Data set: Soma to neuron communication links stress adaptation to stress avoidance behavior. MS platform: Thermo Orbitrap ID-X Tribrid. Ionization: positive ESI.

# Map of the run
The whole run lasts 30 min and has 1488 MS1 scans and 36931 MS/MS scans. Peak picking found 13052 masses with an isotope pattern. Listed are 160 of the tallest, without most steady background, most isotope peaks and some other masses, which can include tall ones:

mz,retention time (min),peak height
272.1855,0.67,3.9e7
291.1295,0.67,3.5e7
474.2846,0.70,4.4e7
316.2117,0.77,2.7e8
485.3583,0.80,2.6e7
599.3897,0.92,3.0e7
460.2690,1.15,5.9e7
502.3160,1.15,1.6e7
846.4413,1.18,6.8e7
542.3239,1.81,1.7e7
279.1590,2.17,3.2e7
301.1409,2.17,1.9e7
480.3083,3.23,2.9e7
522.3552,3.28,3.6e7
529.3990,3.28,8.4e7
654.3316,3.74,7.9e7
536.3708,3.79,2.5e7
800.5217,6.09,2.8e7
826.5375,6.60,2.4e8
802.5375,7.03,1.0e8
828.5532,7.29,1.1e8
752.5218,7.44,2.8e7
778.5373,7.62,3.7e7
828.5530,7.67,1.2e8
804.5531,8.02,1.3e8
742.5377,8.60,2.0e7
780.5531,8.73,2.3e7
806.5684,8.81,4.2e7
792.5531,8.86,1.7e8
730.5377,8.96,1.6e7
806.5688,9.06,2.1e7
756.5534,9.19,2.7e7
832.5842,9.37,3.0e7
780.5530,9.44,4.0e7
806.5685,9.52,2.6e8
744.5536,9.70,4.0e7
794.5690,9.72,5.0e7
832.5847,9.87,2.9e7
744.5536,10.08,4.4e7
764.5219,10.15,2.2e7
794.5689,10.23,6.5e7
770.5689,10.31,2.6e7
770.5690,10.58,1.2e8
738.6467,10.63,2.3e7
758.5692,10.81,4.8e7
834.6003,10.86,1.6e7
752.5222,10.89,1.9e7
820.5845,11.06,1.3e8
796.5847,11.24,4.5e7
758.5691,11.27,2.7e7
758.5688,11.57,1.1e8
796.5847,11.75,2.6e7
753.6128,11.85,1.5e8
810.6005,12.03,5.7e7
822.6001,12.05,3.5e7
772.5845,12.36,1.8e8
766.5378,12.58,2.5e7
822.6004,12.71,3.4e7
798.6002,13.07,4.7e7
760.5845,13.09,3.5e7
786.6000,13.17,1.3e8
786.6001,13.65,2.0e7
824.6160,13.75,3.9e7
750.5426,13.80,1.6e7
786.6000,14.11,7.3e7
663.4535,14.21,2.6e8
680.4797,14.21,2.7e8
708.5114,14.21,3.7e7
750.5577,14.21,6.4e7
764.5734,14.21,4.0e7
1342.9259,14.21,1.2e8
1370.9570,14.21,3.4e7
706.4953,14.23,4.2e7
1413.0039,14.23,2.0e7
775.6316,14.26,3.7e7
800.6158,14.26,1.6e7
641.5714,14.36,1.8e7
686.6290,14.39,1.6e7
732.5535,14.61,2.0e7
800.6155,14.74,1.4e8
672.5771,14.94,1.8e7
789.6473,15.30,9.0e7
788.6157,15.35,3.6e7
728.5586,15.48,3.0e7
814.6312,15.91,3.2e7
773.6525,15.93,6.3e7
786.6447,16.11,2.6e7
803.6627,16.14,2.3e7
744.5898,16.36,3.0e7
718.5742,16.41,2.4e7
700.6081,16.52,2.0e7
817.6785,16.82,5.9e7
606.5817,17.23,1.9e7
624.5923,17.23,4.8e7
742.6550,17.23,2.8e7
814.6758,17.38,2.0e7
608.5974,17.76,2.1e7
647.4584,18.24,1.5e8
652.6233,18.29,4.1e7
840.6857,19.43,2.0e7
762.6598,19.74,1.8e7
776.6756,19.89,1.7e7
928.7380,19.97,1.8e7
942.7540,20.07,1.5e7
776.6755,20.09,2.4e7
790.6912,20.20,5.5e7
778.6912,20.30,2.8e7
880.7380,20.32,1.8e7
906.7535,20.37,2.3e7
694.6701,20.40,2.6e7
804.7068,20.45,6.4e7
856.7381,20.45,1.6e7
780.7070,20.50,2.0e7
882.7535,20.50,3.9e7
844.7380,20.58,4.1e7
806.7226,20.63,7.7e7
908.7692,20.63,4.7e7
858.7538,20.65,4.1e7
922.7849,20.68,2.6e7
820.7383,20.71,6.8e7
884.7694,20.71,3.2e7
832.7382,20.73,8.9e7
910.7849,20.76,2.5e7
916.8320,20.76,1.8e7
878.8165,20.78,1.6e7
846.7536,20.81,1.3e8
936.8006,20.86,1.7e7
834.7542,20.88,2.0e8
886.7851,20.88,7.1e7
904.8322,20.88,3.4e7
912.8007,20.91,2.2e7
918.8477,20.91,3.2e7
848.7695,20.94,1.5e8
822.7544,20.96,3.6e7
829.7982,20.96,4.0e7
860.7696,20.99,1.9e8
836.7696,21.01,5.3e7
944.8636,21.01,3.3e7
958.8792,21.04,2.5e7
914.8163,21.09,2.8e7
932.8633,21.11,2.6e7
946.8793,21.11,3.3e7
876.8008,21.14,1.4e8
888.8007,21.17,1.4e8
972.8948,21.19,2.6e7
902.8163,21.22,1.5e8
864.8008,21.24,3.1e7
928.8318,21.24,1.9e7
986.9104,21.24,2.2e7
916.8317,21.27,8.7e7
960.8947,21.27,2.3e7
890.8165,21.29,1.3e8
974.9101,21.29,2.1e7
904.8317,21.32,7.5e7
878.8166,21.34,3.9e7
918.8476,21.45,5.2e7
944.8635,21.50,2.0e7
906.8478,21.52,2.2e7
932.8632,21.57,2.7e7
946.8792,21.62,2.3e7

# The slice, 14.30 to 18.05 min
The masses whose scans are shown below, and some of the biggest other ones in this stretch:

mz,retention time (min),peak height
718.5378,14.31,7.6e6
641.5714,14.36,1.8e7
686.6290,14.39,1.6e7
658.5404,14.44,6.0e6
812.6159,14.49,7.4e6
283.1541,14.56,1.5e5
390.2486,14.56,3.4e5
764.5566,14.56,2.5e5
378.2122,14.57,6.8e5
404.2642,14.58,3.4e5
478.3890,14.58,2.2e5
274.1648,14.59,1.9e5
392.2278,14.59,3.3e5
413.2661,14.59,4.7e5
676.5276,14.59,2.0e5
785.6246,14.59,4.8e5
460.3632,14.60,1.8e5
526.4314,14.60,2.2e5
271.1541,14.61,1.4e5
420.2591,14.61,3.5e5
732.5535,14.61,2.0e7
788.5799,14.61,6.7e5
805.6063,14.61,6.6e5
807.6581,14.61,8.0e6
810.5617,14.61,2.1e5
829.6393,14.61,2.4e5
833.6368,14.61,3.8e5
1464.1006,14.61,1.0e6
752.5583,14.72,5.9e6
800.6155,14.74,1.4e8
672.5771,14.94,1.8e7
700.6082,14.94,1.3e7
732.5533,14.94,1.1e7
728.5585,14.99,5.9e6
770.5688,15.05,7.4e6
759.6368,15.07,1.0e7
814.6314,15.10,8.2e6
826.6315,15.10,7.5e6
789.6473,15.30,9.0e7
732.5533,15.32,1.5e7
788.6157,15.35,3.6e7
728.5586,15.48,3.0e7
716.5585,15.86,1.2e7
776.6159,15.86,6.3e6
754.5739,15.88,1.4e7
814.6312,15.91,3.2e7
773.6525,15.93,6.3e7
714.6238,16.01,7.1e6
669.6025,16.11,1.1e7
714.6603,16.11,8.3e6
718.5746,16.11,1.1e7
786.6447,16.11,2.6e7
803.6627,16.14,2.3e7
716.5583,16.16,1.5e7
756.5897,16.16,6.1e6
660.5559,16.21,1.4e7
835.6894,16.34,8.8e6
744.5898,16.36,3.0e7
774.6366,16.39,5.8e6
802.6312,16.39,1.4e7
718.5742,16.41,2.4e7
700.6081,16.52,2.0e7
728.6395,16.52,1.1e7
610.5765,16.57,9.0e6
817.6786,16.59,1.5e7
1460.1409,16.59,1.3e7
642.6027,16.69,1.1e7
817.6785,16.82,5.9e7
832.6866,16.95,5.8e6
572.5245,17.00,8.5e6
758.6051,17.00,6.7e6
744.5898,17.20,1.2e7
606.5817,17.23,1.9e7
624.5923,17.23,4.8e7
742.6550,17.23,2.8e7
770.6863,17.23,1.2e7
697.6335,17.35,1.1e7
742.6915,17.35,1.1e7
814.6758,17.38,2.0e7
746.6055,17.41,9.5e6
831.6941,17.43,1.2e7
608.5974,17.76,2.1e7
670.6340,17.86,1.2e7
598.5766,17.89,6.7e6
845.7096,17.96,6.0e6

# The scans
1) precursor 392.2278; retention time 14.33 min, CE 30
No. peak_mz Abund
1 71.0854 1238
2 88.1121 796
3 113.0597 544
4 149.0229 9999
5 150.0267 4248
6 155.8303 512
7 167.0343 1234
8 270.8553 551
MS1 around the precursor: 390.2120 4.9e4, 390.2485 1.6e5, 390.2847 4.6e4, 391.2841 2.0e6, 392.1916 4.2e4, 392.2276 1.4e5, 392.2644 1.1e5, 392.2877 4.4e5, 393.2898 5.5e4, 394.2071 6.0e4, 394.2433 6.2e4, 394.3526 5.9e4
Best ion formula, uncertain: C18H34NO8+. This spectrum alone may not be enough to confirm it. Confidence 0.65. The spectrum may be mixed.
Fragment ions:
71.0854 C5H11+
88.1121 C5H14N+
113.0597 C6H9O2+
149.0229 C8H5O3+
167.0343 C8H7O4+

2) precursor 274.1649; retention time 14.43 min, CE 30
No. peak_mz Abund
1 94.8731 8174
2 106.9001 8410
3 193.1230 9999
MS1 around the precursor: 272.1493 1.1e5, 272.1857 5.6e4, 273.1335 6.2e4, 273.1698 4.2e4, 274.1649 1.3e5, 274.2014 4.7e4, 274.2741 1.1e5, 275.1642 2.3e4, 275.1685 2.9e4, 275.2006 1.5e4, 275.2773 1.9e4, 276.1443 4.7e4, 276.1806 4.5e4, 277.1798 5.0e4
Composition C13H24NO5+; not identified further. A better scan would help confirm this. The spectrum may be mixed.

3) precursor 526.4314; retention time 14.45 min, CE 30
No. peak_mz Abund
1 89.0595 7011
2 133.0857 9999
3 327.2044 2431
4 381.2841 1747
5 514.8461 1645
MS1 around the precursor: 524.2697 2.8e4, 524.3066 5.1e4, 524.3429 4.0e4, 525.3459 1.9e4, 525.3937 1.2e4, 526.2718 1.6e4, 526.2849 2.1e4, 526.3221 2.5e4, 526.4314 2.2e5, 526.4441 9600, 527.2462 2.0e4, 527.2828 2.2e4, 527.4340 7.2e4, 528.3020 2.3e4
Best ion formula, uncertain: C27H60NO8+. Confidence 0.58.
Fragment ions:
381.2841 C19H41O7+

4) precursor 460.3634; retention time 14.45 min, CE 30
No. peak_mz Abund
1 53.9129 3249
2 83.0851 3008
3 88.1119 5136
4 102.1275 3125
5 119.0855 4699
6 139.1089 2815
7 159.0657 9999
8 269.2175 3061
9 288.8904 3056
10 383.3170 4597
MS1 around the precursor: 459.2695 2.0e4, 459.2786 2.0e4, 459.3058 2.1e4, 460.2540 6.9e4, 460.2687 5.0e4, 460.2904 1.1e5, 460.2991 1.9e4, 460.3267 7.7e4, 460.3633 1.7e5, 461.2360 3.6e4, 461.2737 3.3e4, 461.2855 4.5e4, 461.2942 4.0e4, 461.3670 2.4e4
Composition C25H50NO6+; not identified further. Confidence 0.95. Class: Glycerolipids. A better scan would help confirm this. The spectrum may be mixed.
Fragment ions:
83.0851 C6H11+
119.0855 C9H11+
159.0657 C7H11O4+

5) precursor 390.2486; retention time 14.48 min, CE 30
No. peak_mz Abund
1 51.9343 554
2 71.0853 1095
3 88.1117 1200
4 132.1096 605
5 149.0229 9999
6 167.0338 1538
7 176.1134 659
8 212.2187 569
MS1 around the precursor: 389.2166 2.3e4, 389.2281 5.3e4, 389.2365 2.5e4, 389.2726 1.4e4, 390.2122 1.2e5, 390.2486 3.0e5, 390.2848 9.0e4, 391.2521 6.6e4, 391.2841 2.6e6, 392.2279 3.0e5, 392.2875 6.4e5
By mass alone: 88.1117 C5H14N+, 71.0853 C5H11+.

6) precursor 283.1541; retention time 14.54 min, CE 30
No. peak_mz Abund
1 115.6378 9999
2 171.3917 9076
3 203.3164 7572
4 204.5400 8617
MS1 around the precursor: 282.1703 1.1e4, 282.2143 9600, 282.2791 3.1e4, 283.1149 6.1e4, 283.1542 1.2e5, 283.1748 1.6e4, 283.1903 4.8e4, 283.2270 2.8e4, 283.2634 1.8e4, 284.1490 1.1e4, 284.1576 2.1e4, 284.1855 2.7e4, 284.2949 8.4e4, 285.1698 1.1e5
Best ion formula, uncertain: C15H23O5+. This ion alone may not settle the call. Much of the strong signal is not assigned to this ion. The spectrum may be mixed.

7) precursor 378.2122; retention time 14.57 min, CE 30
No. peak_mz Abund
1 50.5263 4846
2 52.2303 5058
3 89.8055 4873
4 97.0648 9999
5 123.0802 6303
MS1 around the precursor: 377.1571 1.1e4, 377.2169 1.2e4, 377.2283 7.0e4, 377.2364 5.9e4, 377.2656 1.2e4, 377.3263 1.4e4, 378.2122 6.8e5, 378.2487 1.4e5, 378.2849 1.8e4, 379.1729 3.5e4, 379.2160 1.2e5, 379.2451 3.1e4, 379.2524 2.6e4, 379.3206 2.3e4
Best ion formula, uncertain: C17H32NO8+. A better scan would help confirm this. Confidence 0.77.
Fragment ions:
97.0648 C6H9O+
123.0802 C8H11O+
Possible structures for C17H28O8 [M+NH4]+ (probability):
C(OCC(COCC1CO1)(COCC1CO1)COCC1CO1)C1CO1 0.20
other 0.80

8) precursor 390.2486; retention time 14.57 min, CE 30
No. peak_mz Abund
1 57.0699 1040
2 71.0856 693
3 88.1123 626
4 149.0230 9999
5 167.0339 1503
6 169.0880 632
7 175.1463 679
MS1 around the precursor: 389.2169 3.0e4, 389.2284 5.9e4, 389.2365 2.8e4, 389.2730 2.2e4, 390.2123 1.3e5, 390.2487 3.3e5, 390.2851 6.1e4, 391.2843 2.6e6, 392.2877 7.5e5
Best ion formula, uncertain: C19H36NO7+. This spectrum alone may not be enough to confirm it. Confidence 0.51.
Fragment ions:
57.0699 C4H9+
71.0856 C5H11+
149.0230 C8H5O3+
167.0339 C8H7O4+

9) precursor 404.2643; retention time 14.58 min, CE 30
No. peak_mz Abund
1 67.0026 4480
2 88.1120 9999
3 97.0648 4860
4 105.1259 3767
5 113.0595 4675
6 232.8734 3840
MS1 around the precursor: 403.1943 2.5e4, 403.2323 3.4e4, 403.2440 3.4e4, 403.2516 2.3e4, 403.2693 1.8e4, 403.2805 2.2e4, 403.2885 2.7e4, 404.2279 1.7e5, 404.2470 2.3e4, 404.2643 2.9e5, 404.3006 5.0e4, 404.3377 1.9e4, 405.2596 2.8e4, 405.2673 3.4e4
Best ion formula, uncertain: C20H38NO7+. This ion alone may not settle the call. Confidence 0.56.
Fragment ions:
88.1120 C5H14N+
97.0648 C6H9O+
113.0595 C6H9O2+

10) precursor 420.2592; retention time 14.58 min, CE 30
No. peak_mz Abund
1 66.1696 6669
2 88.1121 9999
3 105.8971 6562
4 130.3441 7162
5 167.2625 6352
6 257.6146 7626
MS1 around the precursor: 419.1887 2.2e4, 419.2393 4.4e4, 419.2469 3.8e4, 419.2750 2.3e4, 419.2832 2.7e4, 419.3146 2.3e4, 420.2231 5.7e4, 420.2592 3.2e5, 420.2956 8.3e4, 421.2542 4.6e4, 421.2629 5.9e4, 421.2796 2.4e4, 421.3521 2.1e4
Best ion formula, uncertain: C20H38NO8+. This ion alone may not settle the call. Much of the strong signal is not assigned to this ion.

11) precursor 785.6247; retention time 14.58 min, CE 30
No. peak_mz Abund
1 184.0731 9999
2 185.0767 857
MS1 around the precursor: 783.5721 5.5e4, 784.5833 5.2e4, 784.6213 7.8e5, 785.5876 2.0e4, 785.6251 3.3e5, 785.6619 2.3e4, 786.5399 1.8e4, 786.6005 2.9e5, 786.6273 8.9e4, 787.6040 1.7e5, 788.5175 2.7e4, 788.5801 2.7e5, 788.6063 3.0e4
Best ion formula, uncertain: C45H87NO7P+.

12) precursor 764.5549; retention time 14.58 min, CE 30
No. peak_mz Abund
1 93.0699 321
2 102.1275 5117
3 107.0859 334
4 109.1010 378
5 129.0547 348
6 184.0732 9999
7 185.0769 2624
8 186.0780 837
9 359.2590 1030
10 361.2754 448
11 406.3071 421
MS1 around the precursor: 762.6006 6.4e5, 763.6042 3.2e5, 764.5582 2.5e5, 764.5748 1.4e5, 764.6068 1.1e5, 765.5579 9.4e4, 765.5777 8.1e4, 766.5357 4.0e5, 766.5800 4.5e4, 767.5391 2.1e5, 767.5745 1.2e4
Best ion formula, uncertain: C42H80NNaO7P+. This ion alone may not settle the call. Confidence 0.60.
Fragment ions:
102.1275 C6H16N+
359.2590 C26H33N+•

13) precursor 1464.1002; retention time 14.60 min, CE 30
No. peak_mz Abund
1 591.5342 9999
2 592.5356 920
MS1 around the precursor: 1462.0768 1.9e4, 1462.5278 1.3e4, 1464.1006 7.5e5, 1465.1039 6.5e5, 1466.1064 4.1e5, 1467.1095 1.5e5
Composition C80H157N2O16P2+; not identified further. This ion alone may not settle the call. Much of the strong signal is not assigned to this ion.

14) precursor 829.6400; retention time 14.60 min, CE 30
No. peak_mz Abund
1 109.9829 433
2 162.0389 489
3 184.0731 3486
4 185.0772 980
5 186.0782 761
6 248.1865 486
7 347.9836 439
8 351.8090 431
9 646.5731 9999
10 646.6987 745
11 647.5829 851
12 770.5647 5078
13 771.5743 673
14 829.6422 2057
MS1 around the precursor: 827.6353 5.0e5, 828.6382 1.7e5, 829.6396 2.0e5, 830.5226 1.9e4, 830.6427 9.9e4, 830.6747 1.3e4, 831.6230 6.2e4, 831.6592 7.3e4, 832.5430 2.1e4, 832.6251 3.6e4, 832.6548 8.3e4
Likely formula C44H91N2O8P ([M+Na]+, ion C44H91N2NaO8P+). Confidence 0.91. Class: Sphingolipids.
Fragment ions:
162.0389 C5H8NO5+
646.5731 C39H77NNaO4+
770.5647 C41H82NNaO8P+ loss of C3H9N
829.6422 C44H91N2NaO8P+ (precursor)

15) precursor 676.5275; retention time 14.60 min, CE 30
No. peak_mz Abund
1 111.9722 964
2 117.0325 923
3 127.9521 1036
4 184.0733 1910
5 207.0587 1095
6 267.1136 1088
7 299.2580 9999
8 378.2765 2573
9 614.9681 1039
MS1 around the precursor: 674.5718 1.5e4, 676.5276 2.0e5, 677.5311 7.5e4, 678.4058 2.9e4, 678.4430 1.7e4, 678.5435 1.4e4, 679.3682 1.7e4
Composition C37H75NO7P+; not identified further. Confidence 0.98. Class: Glycerophospholipids.
Fragment ions:
117.0325 C8H5O+
184.0733 C5H15NO4P+
267.1136 C14H20O3P+
299.2580 C18H35O3+
378.2765 C19H41NO4P+

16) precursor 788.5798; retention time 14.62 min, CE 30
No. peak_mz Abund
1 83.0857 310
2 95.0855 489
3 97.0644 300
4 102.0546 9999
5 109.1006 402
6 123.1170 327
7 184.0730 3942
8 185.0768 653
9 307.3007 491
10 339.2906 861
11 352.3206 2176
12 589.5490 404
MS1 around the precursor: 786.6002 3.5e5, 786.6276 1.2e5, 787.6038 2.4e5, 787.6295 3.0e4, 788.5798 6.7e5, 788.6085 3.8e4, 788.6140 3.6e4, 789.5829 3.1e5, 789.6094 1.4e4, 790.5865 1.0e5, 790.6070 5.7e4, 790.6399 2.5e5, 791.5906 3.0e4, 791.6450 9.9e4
Best ion formula, uncertain: C43H83NO9P+.
Fragment ions:
95.0855 C7H11+
102.0546 C4H8NO2+
109.1006 C8H13+
184.0730 C5H15NO4P+
352.3206 C22H42NO2+

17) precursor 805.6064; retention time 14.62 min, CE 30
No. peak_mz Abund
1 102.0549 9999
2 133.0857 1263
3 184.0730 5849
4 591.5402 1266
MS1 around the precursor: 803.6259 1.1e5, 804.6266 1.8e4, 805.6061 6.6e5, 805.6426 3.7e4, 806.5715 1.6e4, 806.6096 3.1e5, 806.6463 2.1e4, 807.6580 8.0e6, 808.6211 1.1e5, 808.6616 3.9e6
Elutes with scan 16, and together they fit one molecule, C43H82NO9P, as [M+H]+ there and [M+NH4]+ here. So this ion is probably C43H86N2O9P+.
Fragment ions:
102.0549 C4H8NO2+
184.0730 C5H15NO4P+

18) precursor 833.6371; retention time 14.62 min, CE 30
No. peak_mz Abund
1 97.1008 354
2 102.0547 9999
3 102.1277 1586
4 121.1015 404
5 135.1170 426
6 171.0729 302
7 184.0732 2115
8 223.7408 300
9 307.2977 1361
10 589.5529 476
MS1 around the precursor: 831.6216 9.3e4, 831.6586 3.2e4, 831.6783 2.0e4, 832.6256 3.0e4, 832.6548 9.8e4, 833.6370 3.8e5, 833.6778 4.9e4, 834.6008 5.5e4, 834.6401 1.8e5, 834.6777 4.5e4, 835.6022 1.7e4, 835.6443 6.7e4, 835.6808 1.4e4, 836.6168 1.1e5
By mass alone: 102.1277 C6H16N+, 102.0547 C4H8NO2+.

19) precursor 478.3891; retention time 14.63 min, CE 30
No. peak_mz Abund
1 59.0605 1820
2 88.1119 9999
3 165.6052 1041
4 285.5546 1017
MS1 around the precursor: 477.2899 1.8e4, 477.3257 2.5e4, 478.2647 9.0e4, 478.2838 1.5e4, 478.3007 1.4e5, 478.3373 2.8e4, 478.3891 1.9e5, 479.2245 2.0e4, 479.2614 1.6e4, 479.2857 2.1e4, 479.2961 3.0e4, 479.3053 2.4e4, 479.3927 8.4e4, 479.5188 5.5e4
Best ion formula, uncertain: C29H52NO4+. Confidence 0.76. The spectrum may be mixed.
Fragment ions:
88.1119 C5H14N+

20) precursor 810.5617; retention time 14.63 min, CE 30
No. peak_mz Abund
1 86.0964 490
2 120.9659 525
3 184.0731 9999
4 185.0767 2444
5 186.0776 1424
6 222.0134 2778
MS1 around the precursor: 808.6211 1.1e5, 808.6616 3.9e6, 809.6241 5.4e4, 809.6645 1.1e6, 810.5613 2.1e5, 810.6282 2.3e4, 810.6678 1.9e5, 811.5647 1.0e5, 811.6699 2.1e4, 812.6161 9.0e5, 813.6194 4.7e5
Comes out with scan 16, and the two masses fit one molecule, C43H82NO9P, as [M+H]+ there and [M+Na]+ here. That would make the ion C43H82NNaO9P+.
Fragment ions:
86.0964 C5H12N+
222.0134 C4H10NNaO6P+

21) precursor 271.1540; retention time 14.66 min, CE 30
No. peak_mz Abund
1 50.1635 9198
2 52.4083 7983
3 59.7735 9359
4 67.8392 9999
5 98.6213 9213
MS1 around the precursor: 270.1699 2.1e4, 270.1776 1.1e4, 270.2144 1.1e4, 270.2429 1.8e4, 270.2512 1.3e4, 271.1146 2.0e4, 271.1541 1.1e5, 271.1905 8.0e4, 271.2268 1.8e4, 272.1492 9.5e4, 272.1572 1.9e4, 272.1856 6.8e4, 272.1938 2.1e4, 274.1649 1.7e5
Best ion formula, uncertain: C14H23O5+. This ion alone may not settle the call. Much of the strong signal is not assigned to this ion. The spectrum may be mixed.

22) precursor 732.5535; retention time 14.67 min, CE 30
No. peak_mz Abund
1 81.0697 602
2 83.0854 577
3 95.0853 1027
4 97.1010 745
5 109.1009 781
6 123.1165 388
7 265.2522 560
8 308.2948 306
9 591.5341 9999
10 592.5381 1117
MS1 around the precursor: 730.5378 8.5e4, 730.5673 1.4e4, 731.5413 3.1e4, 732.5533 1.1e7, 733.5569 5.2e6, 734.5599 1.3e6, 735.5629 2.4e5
Fragments are those of a phosphatidylethanolamine. Mass fits PE 35:1, C40H78NO8P, as [M+H]+.
Fragment ions:
81.0697 C6H9+
83.0854 C6H11+
95.0853 C7H11+
97.1010 C7H13+
109.1009 C8H13+
265.2522 C18H33O+
591.5341 C38H71O4+

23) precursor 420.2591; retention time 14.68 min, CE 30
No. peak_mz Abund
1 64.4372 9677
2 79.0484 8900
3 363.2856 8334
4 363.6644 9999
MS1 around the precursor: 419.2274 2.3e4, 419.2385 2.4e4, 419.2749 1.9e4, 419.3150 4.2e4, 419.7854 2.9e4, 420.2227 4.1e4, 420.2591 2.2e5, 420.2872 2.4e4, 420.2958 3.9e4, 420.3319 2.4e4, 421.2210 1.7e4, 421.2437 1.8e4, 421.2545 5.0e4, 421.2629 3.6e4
Best ion formula, uncertain: C20H38NO8+. This ion alone may not settle the call. Much of the strong signal is not assigned to this ion.

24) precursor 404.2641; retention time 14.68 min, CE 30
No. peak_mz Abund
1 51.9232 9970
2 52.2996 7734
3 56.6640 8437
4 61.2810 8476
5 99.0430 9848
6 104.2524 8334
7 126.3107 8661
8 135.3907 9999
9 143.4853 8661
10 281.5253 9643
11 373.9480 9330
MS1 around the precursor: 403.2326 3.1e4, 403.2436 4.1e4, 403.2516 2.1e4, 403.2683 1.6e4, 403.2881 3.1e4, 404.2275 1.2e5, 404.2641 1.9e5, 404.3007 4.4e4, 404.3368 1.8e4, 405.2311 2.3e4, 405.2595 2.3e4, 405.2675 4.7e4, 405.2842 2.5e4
Best ion formula, uncertain: C20H38NO7+. This ion alone may not settle the call. Much of the strong signal is not assigned to this ion. The spectrum may be mixed.

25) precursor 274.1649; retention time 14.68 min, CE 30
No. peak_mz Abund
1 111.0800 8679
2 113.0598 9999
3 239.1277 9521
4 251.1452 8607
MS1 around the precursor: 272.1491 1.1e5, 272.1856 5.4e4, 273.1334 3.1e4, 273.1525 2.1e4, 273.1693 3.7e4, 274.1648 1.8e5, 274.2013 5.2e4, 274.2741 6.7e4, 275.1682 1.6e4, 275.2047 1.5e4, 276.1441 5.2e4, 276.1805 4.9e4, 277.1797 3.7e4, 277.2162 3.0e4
Best ion formula, uncertain: C13H24NO5+. A better scan would help confirm this. Confidence 0.86.
Fragment ions:
111.0800 C7H11O+
113.0598 C6H9O2+
239.1277 C13H19O4+ loss of H2O + NH3

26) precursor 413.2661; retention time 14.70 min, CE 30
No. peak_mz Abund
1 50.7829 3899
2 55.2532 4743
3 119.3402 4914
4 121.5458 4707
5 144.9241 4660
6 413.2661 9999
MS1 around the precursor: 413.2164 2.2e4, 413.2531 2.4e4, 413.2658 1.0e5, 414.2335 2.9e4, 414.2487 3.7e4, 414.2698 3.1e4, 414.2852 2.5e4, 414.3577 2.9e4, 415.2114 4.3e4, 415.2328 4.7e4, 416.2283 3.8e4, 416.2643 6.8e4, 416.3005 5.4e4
Best ion formula, uncertain: C24H38NaO4+. A better scan would help confirm this. Much of the strong signal is not assigned to this ion.

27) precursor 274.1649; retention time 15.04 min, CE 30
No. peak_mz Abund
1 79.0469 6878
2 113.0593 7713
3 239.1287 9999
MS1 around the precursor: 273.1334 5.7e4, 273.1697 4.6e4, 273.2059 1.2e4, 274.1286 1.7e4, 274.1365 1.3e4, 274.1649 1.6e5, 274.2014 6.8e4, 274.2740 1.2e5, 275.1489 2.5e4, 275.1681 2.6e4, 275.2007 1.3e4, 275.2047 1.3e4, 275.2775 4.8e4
Best ion formula, uncertain: C13H24NO5+. A better scan would help confirm this. The spectrum may be mixed.

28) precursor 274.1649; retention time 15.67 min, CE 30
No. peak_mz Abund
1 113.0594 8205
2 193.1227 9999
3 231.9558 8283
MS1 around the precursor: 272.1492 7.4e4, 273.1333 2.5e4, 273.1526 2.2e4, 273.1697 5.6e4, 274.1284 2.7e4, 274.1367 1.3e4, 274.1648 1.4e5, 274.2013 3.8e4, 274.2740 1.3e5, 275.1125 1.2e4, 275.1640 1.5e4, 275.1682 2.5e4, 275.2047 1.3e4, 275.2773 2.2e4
Best ion formula, uncertain: C13H24NO5+. A better scan would help confirm this. Confidence 0.77. The spectrum may be mixed.
Fragment ions:
113.0594 C6H9O2+
193.1227 C12H17O2+

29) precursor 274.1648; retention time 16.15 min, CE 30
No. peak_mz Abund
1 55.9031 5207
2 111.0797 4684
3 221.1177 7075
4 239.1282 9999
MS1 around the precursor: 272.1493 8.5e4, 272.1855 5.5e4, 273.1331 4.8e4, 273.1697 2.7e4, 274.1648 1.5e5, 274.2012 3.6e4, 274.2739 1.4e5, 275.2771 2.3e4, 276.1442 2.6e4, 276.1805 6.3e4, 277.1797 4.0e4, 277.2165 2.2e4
Best ion formula, uncertain: C13H24NO5+. Confidence 0.88. The spectrum may be mixed.
Fragment ions:
111.0797 C7H11O+
221.1177 C13H17O3+ loss of 2 H2O + NH3
239.1282 C13H19O4+ loss of H2O + NH3

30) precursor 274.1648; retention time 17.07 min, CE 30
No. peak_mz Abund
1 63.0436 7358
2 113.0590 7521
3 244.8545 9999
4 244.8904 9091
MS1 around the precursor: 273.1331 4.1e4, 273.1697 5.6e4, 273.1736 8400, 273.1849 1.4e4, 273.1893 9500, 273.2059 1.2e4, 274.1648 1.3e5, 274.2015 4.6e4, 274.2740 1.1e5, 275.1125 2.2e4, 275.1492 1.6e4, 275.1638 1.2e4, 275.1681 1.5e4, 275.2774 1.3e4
Best ion formula, uncertain: C13H24NO5+. A better scan would help confirm this. The spectrum may be mixed.

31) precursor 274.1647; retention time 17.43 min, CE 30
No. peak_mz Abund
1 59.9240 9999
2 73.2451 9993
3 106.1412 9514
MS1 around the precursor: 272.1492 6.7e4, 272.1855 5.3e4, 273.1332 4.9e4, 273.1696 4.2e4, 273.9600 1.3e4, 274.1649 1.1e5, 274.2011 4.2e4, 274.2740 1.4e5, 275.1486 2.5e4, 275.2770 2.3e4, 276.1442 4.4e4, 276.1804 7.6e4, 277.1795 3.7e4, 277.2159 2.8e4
Composition C13H24NO5+; not identified further. A better scan would help confirm this. The spectrum may be mixed.

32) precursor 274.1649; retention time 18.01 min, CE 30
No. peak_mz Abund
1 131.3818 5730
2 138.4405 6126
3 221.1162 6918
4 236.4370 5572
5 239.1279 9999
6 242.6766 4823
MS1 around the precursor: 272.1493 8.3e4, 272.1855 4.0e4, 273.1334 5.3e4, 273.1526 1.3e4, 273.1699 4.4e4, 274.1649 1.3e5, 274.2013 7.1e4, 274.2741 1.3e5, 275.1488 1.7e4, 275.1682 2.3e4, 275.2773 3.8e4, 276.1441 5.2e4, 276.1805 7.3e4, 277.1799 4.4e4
Composition C13H24NO5+; not identified further. A better scan would help confirm this. The spectrum may be mixed.

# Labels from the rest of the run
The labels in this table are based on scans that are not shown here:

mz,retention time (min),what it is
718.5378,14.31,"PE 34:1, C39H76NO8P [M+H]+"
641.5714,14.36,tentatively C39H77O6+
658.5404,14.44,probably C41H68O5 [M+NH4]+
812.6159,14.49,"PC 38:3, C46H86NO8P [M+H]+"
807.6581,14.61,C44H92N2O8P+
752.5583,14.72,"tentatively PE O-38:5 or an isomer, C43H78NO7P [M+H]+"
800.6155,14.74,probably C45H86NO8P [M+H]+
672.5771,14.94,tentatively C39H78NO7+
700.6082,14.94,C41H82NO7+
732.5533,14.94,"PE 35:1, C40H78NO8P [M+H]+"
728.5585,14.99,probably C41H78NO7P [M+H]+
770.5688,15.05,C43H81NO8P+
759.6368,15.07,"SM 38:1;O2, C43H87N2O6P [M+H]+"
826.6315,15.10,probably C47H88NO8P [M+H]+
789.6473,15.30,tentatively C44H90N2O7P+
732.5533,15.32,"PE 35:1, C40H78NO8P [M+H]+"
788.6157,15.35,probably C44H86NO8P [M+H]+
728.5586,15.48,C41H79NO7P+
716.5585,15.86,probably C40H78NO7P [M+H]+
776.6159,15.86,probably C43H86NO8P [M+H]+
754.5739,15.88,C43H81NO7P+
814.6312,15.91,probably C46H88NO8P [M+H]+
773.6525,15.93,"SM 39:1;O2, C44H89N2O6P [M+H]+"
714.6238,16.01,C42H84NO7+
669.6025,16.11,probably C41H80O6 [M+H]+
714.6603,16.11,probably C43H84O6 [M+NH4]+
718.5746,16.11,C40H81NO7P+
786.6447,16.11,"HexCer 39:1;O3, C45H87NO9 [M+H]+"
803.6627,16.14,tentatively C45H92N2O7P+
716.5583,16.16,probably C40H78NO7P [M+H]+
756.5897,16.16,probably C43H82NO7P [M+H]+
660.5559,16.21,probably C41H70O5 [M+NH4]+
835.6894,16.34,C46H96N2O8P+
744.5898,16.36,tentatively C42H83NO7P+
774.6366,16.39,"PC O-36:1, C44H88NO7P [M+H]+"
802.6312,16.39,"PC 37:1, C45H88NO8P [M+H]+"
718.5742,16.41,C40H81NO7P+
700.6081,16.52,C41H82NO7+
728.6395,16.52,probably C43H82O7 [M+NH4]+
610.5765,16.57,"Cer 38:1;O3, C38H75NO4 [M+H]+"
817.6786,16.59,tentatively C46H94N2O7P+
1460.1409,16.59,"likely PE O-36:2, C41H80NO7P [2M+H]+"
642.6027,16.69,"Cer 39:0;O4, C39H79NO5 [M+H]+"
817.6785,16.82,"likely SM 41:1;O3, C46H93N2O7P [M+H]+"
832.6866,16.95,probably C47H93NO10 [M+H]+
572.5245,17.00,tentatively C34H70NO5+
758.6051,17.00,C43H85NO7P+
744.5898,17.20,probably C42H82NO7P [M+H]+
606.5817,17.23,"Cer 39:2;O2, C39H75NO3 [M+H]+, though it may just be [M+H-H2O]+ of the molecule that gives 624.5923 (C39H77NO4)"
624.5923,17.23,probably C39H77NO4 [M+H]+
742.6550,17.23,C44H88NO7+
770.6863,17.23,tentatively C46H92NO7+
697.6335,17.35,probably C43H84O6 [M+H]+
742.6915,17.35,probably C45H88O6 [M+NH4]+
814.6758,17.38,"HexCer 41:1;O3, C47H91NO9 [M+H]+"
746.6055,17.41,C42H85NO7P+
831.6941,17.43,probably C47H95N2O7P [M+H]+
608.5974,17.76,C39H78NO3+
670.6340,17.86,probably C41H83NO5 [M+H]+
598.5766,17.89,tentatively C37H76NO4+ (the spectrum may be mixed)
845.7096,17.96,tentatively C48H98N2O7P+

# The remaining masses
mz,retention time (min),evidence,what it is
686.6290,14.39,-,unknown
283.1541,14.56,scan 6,tentatively C15H23O5+ (the spectrum may be mixed)
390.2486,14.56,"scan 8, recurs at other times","tentatively C19H36NO7+ (perhaps background, or a peak's tail)"
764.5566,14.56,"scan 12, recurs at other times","tentatively C42H80NNaO7P+ (perhaps background, or a peak's tail)"
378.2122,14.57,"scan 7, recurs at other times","tentatively C17H32NO8+ (perhaps background, or a peak's tail)"
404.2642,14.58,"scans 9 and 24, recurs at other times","tentatively C20H38NO7+ (perhaps background, or a peak's tail)"
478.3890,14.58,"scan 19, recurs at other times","tentatively C29H52NO4+ (the spectrum may be mixed) (perhaps background, or a peak's tail)"
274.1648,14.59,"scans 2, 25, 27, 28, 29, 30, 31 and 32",probably C13H24NO5+ (the spectrum may be mixed)
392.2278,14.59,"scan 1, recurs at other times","tentatively C18H34NO8+ (the spectrum may be mixed) (perhaps background, or a peak's tail)"
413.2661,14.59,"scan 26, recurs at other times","tentatively C24H38NaO4+ (the spectrum may be mixed) (perhaps background, or a peak's tail)"
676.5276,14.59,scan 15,C37H75NO7P+
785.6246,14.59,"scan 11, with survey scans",probably an isotope peak of 784.6210
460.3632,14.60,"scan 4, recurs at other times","probably C25H50NO6+ (the spectrum may be mixed) (perhaps background, or a peak's tail)"
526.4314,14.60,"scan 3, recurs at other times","tentatively C27H60NO8+ (perhaps background, or a peak's tail)"
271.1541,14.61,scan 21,tentatively C14H23O5+ (the spectrum may be mixed)
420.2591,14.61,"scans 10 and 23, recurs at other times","tentatively C20H38NO8+ (the spectrum may be mixed) (perhaps background, or a peak's tail)"
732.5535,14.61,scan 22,"PE 35:1, C40H78NO8P [M+H]+"
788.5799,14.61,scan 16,"tentatively C43H83NO9P+, which with 810.5617 and 805.6063 fits [M+H]+ of C43H82NO9P"
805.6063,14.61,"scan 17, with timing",probably [M+NH4]+ of the molecule that gives 788.5799 (tentatively C43H82NO9P)
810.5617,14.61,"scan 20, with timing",probably [M+Na]+ of the molecule that gives 788.5799 (tentatively C43H82NO9P)
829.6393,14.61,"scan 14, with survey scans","probably an isotope peak of 826.6318, and not the ion that its scan alone suggests"
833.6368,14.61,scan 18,unknown
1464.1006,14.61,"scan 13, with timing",probably [2M+H]+ of the molecule that gives 732.5535 (PE 35:1)
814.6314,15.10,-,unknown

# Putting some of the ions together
- At 14.61 min, 2 masses probably come from one molecule, PE 35:1 (C40H78NO8P): 732.5535 [M+H]+ and 1464.1006 [2M+H]+.
- At 14.61 min, 3 masses probably come from one molecule, C43H82NO9P: 788.5799 [M+H]+, 810.5617 [M+Na]+ and 805.6063 [M+NH4]+.